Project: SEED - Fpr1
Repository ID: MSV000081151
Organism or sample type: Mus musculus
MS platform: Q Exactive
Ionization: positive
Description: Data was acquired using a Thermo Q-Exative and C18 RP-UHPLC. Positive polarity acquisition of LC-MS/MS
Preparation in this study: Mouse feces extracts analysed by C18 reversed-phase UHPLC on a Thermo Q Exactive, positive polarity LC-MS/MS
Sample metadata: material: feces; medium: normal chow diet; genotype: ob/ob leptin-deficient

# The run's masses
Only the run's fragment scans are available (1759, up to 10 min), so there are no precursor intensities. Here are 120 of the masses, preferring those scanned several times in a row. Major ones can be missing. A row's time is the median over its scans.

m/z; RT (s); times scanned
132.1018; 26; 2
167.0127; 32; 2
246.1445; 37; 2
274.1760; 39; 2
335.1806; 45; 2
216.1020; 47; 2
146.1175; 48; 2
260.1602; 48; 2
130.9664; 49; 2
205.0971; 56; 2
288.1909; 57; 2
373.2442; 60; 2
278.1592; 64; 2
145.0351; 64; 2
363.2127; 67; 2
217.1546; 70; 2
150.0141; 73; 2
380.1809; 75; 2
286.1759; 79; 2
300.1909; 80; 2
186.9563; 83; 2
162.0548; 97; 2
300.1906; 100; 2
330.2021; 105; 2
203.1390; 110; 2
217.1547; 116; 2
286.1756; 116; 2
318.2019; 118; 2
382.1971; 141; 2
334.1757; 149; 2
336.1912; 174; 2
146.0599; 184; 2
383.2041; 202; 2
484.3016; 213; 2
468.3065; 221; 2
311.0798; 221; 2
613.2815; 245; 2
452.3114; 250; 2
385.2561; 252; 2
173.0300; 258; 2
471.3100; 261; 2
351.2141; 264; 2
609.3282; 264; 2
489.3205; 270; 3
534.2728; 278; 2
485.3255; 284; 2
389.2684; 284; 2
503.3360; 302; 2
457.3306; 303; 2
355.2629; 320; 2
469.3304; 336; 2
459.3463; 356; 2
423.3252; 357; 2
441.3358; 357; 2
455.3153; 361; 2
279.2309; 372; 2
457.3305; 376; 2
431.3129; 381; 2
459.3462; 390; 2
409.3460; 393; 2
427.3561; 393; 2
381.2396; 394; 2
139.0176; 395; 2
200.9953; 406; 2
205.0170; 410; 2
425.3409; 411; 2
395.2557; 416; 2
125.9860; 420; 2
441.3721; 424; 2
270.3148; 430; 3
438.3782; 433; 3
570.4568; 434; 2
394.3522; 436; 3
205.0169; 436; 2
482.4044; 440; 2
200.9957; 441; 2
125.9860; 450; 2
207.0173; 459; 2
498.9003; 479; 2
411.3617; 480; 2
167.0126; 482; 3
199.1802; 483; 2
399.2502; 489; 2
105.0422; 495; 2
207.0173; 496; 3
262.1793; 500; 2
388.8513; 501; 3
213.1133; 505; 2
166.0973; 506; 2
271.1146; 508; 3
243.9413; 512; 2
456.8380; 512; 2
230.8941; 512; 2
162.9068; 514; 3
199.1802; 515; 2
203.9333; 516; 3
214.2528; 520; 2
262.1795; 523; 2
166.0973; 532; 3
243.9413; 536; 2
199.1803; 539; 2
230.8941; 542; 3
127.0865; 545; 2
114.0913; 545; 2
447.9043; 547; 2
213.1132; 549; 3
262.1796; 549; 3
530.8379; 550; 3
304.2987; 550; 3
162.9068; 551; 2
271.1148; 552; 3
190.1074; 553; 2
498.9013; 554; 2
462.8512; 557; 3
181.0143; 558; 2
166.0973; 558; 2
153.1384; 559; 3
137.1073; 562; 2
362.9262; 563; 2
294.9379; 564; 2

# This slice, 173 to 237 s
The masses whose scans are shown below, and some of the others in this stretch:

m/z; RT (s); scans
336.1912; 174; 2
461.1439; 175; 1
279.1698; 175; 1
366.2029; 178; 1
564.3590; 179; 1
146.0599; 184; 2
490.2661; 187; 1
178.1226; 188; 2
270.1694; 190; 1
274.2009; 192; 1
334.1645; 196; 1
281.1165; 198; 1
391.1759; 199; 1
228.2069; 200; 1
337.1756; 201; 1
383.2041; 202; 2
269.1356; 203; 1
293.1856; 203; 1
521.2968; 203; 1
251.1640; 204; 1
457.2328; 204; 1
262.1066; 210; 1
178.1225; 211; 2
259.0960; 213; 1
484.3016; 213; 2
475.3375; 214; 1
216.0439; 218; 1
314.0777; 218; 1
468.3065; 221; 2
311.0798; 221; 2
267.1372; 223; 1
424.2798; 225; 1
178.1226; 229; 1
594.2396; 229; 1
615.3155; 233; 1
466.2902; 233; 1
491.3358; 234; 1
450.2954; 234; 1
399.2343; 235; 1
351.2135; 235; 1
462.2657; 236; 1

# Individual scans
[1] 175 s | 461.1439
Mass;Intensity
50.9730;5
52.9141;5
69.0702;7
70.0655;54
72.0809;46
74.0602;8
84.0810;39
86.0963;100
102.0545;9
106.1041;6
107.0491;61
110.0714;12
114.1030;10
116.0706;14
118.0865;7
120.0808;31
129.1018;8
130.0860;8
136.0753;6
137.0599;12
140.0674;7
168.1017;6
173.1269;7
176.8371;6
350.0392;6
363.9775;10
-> Small ions: 120.0808 C8H10N+, 118.0865 C5H12NO2+, 116.0706 C5H10NO2+, 110.0714 C5H8N3+, 107.0491 C7H7O+, 102.0545 C4H8NO2+, 86.0963 C5H12N+, 84.0810 C5H10N+, 74.0602 C3H8NO+, 72.0809 C4H10N+, 70.0655 C4H8N+, 69.0702 C5H9+. Commonly read as 120.0808 (phenylalanine immonium), 86.0963 (leucine or isoleucine immonium), 84.0810 (lysine or pipecolate immonium), though other structures fit. Formula: undetermined. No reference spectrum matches.

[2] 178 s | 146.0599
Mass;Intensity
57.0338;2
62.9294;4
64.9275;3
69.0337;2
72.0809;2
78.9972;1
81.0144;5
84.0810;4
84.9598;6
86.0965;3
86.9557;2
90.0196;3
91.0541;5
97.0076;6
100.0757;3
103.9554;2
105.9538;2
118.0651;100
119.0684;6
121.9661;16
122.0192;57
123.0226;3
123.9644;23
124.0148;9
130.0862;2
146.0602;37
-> The ion is C9H8NO+. Class: Indoles and derivatives.
Fragment ions: 146.0602: C9H8NO+ precursor; 118.0651: C8H8N+; 91.0541: C7H7+

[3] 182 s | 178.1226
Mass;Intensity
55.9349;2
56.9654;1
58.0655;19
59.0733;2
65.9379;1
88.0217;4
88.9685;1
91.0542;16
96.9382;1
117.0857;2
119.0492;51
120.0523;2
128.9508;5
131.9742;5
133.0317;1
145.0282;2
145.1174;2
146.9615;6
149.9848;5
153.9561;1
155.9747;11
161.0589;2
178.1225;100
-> The ion is C11H16NO+.
Possible structures for C11H16NO [M]+ (probability): 0.28 (2-formylphenyl)methyl-trimethylazanium, C[N+](C)(C)Cc1ccccc1C=O; 0.17 trimethyl(phenacyl)azanium, C[N+](C)(C)CC(=O)c1ccccc1; 0.11 (3-formylphenyl)methyl-trimethylazanium, C[N+](C)(C)Cc1cccc(C=O)c1; 0.07 (4-formylphenyl)methyl-trimethylazanium, C[N+](C)(C)Cc1ccc(C=O)cc1; 0.37 not listed
Fragment ions: 178.1225: C11H16NO+ precursor; 119.0492: C8H7O+; 91.0542: C7H7+; 58.0655: C3H8N+

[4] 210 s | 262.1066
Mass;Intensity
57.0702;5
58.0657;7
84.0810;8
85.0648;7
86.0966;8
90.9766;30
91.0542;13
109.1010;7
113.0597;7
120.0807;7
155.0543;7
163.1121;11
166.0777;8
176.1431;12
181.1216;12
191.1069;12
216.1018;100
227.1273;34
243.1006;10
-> Ion C14H16NO4+, likely [M+H]+ of C14H15NO4; structure open. This scan alone may not settle the call.
Possible structures for C14H15NO4 [M+H]+ (probability): 0.09 PB-22 N-pentanoic acid-3-carboxyindole metabolite, O=C(O)CCCCn1cc(C(=O)O)c2ccccc21; 0.03 COC(=O)CCCn1cc(C(=O)O)c2ccccc21 (in silico); 0.88 not listed
Fragment ions: 216.1018: C13H14NO2+; 191.1069: C12H15O2+; 163.1121: C11H15O+; 120.0807: C8H10N+; 113.0597: C6H9O2+; 109.1010: C8H13+; 91.0542: C7H7+; 85.0648: C5H9O+; 84.0810: C5H10N+; 58.0657: C3H8N+; 57.0702: C4H9+

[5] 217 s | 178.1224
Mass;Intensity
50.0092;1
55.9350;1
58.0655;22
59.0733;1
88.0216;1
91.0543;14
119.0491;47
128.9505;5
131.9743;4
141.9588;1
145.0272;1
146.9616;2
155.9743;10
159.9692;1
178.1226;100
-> The ion is C11H16NO+.
Possible structures for C11H16NO [M]+ (probability): 0.28 (2-formylphenyl)methyl-trimethylazanium, C[N+](C)(C)Cc1ccccc1C=O; 0.17 trimethyl(phenacyl)azanium, C[N+](C)(C)CC(=O)c1ccccc1; 0.11 (3-formylphenyl)methyl-trimethylazanium, C[N+](C)(C)Cc1cccc(C=O)c1; 0.07 (4-formylphenyl)methyl-trimethylazanium, C[N+](C)(C)Cc1ccc(C=O)cc1; 0.37 not listed
Fragment ions: 178.1226: C11H16NO+ precursor; 119.0491: C8H7O+; 91.0543: C7H7+; 58.0655: C3H8N+

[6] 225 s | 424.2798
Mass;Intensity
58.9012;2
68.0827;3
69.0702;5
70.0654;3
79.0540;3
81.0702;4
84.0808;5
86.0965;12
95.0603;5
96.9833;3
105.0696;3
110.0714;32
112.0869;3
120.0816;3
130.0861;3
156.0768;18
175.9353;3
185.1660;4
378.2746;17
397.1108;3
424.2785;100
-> Ion C22H38N3O5+, likely [M+H]+ of C22H37N3O5; structure open.
Possible structures for C22H37N3O5 [M+H]+ (probability): 0.17 O=C(O)CCCCCCCCCCCCCCC(=O)NC(Cc1cnc[nH]1)C(=O)O (in silico); 0.83 not listed
Fragment ions: 424.2785: C22H38N3O5+ precursor; 378.2746: C21H36N3O3+; 156.0768: C6H10N3O2+; 130.0861: C6H12NO2+; 120.0816: C8H10N+; 112.0869: C5H10N3+; 110.0714: C5H8N3+; 105.0696: C8H9+; 95.0603: C5H7N2+; 86.0965: C5H12N+; 84.0808: C5H10N+; 81.0702: C6H9+; 79.0540: C6H7+; 70.0654: C4H8N+; 69.0702: C5H9+

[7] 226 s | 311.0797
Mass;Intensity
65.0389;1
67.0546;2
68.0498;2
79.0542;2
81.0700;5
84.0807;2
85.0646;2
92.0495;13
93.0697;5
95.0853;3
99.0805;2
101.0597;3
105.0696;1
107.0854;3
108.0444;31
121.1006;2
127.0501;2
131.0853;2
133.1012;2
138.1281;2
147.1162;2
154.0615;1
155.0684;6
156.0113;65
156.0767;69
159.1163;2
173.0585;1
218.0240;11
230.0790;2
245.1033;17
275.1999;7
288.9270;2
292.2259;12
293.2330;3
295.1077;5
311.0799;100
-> Level 2: Sulfadimethoxine | C12H14N4O4S | [M+H]+ | O(C)c1nc(NS(=O)(=O)c2ccc(N)cc2)cc(OC)n1 The spectrum does not separate it from Sulfadoxine (COc1ncnc(NS(=O)(=O)c2ccc(N)cc2)c1OC). (Benzene and substituted derivatives).
Fragment ions: 311.0799: C12H15N4O4S+ precursor; 245.1033: C12H13N4O2+; 218.0240: C6H8N3O4S+; 156.0767: C6H10N3O2+; 156.0113: C6H6NO2S+; 154.0615: C6H8N3O2+; 127.0501: C5H7N2O2+; 108.0444: C6H6NO+; 92.0495: C6H6N+; 65.0389: C5H5+

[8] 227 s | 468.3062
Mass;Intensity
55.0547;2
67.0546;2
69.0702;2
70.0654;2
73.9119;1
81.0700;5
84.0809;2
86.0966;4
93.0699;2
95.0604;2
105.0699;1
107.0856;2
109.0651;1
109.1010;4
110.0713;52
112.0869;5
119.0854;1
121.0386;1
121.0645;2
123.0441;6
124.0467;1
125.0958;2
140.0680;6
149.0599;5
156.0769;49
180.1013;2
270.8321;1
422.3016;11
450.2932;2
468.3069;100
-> Ion C24H42N3O6+, likely [M+H]+ of C24H41N3O6; structure open. Class: Carboxylic acids and derivatives.
Fragment ions: 468.3069: C24H42N3O6+ precursor; 422.3016: C23H40N3O4+; 156.0769: C6H10N3O2+; 149.0599: C9H9O2+; 125.0958: C8H13O+; 123.0441: C7H7O2+; 121.0645: C8H9O+; 112.0869: C5H10N3+; 110.0713: C5H8N3+; 109.1010: C8H13+; 95.0604: C5H7N2+; 86.0966: C5H12N+; 81.0700: C6H9+

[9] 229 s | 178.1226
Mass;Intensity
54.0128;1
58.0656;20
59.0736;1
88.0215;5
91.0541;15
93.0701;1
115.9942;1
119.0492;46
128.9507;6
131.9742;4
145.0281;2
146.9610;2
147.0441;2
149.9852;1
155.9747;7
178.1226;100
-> The ion is C11H16NO+.
Possible structures for C11H16NO [M]+ (probability): 0.34 (3-formylphenyl)methyl-trimethylazanium, C[N+](C)(C)Cc1cccc(C=O)c1; 0.27 (2-formylphenyl)methyl-trimethylazanium, C[N+](C)(C)Cc1ccccc1C=O; 0.16 trimethyl(phenacyl)azanium, C[N+](C)(C)CC(=O)c1ccccc1; 0.04 (4-formylphenyl)methyl-trimethylazanium, C[N+](C)(C)Cc1ccc(C=O)cc1; 0.19 not listed
Fragment ions: 178.1226: C11H16NO+ precursor; 119.0492: C8H7O+; 91.0541: C7H7+; 58.0656: C3H8N+

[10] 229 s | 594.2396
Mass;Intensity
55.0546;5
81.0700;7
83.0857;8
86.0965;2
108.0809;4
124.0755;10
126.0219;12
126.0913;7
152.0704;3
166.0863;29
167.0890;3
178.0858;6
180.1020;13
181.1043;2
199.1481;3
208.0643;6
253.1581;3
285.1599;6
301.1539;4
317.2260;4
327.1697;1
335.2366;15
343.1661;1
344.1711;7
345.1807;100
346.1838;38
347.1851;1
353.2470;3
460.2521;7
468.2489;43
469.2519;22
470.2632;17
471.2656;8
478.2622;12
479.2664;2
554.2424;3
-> Best ion formula, uncertain: C26H44NO10S2+.
Fragment ions: 460.2521: C22H38NO9+; 335.2366: C24H31O+; 317.2260: C24H29+; 208.0643: C7H14NO4S+; 180.1020: C10H14NO2+; 178.0858: C10H12NO2+; 166.0863: C9H12NO2+; 126.0913: C7H12NO+; 126.0219: C2H8NO3S+; 124.0755: C7H10NO+; 83.0857: C6H11+; 81.0700: C6H9+; 55.0546: C4H7+

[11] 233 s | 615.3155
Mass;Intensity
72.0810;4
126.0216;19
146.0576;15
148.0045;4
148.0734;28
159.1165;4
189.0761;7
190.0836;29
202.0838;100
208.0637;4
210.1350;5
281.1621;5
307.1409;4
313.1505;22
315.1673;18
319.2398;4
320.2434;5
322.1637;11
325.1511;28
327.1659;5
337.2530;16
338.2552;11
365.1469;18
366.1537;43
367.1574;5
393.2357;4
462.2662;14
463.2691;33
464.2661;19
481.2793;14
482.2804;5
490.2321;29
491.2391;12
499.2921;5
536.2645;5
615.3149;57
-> Ion C33H44N4NaO6+, likely [M+Na]+ of C33H44N4O6; structure open. Another ion of the same compound would help confirm this.
Fragment ions: 615.3149: C33H44N4NaO6+ precursor; 491.2391: C28H36NaO6+; 464.2661: C29H35N3NaO+; 393.2357: C19H34N2NaO5+; 337.2530: C24H33O+; 327.1659: C14H23N4O5+; 320.2434: C16H34NO5+; 313.1505: C13H21N4O5+; 202.0838: C10H13NNaO2+; 190.0836: C9H13NNaO2+; 148.0734: C7H11NNaO+; 146.0576: C7H9NNaO+

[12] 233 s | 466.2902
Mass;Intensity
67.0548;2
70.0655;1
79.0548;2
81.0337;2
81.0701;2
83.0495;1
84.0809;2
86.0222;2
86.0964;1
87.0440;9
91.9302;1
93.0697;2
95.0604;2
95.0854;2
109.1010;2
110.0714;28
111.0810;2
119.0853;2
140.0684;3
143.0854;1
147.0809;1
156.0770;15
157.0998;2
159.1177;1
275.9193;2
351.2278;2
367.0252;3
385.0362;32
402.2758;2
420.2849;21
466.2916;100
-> Losses from the precursor: CH2O2 to 420.2849. Small ions: 119.0853 C9H11+, 111.0810 C7H11O+, 109.1010 C8H13+, 95.0854 C7H11+, 95.0604 C5H7N2+, 93.0697 C7H9+, 87.0440 C4H7O2+, 84.0809 C5H10N+, 81.0701 C6H9+, 81.0337 C5H5O+, 79.0548 C6H7+, 67.0548 C5H7+. Formula: undetermined. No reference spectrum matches.

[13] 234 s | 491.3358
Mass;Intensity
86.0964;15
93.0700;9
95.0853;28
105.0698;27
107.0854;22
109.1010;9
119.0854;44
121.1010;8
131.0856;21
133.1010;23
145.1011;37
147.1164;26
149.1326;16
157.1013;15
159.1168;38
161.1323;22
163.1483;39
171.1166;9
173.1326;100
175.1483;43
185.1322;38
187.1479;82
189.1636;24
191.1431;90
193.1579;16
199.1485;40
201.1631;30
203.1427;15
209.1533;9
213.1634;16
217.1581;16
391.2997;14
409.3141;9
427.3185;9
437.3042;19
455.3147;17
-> Losses from the precursor: 2 H2O to 455.3147, 3 H2O to 437.3042. Small ions: 173.1326 C13H17+, 171.1166 C13H15+, 163.1483 C12H19+, 161.1323 C12H17+, 159.1168 C12H15+, 157.1013 C12H13+, 149.1326 C11H17+, 147.1164 C11H15+, 145.1011 C11H13+, 133.1010 C10H13+, 131.0856 C10H11+, 121.1010 C9H13+, 119.0854 C9H11+, 109.1010 C8H13+, 107.0854 C8H11+, 105.0698 C8H9+, 95.0853 C7H11+, 93.0700 C7H9+, 86.0964 C5H12N+. Commonly read as 86.0964 (leucine or isoleucine immonium), though other structures fit. Formula: undetermined. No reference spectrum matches.

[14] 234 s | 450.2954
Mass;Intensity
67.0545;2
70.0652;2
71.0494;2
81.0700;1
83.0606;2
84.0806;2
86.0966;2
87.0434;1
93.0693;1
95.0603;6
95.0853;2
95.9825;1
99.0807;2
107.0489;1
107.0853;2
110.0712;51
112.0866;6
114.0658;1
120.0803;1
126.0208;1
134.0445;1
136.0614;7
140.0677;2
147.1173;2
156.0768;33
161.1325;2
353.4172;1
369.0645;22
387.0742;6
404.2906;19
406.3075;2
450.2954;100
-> Ion C24H40N3O5+, likely [M+H]+ of C24H39N3O5; structure open. Class: Carboxylic acids and derivatives. This scan alone may not settle the call.
Fragment ions: 450.2954: C24H40N3O5+ precursor; 406.3075: C23H40N3O3+; 404.2906: C23H38N3O3+; 156.0768: C6H10N3O2+; 147.1173: C11H15+; 112.0866: C5H10N3+; 110.0712: C5H8N3+; 95.0603: C5H7N2+; 84.0806: C5H10N+; 67.0545: C5H7+

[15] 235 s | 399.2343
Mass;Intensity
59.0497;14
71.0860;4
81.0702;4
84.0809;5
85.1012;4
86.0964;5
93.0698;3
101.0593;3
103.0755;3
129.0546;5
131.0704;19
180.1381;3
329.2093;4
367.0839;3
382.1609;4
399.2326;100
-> Small ions: 131.0704 C6H11O3+, 129.0546 C6H9O3+, 103.0755 C5H11O2+, 93.0698 C7H9+, 86.0964 C5H12N+, 85.1012 C6H13+, 84.0809 C5H10N+, 81.0702 C6H9+, 71.0860 C5H11+, 59.0497 C3H7O+. Commonly read as 86.0964 (leucine or isoleucine immonium), 84.0809 (lysine or pipecolate immonium), though other structures fit. Formula: undetermined. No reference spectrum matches.

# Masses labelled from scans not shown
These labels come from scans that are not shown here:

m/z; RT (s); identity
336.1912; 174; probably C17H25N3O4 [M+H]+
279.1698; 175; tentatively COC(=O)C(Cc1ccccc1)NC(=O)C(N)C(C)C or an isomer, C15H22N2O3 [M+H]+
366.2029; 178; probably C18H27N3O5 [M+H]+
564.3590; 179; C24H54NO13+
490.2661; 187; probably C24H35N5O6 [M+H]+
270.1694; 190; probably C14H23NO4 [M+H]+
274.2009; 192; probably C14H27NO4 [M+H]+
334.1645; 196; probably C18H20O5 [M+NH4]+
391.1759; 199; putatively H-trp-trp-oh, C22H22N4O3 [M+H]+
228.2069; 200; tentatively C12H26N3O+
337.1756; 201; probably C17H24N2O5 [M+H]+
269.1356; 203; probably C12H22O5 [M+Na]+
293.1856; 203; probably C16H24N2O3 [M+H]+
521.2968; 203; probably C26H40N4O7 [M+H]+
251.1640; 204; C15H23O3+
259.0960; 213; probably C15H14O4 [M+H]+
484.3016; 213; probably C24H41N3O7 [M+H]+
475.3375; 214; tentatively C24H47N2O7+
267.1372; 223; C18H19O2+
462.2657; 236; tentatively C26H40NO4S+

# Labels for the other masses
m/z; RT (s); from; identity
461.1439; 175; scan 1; unlabelled
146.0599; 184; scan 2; C9H8NO+
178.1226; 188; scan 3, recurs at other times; C11H16NO+ (perhaps background, or a peak's tail)
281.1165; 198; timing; probably [M+H-2H2O]+ of the molecule that gives 334.1645 (C18H20O5)
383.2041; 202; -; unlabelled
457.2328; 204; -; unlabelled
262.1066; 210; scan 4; probably C14H15NO4 [M+H]+
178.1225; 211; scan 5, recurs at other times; C11H16NO+ (perhaps background, or a peak's tail)
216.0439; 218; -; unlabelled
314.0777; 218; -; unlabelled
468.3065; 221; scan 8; probably C24H41N3O6 [M+H]+
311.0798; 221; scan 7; putatively Sulfadimethoxine or an isomer, C12H14N4O4S [M+H]+, often an added standard
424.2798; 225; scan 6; probably C22H37N3O5 [M+H]+
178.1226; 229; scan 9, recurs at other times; C11H16NO+ (perhaps background, or a peak's tail)
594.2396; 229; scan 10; tentatively C26H44NO10S2+
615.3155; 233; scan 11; probably C33H44N4O6 [M+Na]+
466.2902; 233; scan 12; unlabelled
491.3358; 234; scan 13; unlabelled
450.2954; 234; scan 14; probably C24H39N3O5 [M+H]+
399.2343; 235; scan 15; unlabelled
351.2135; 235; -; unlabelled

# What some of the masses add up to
- At 196 s, 2 masses probably come from one molecule, C18H20O5: 334.1645 [M+NH4]+ and 281.1165 [M+H-2H2O]+.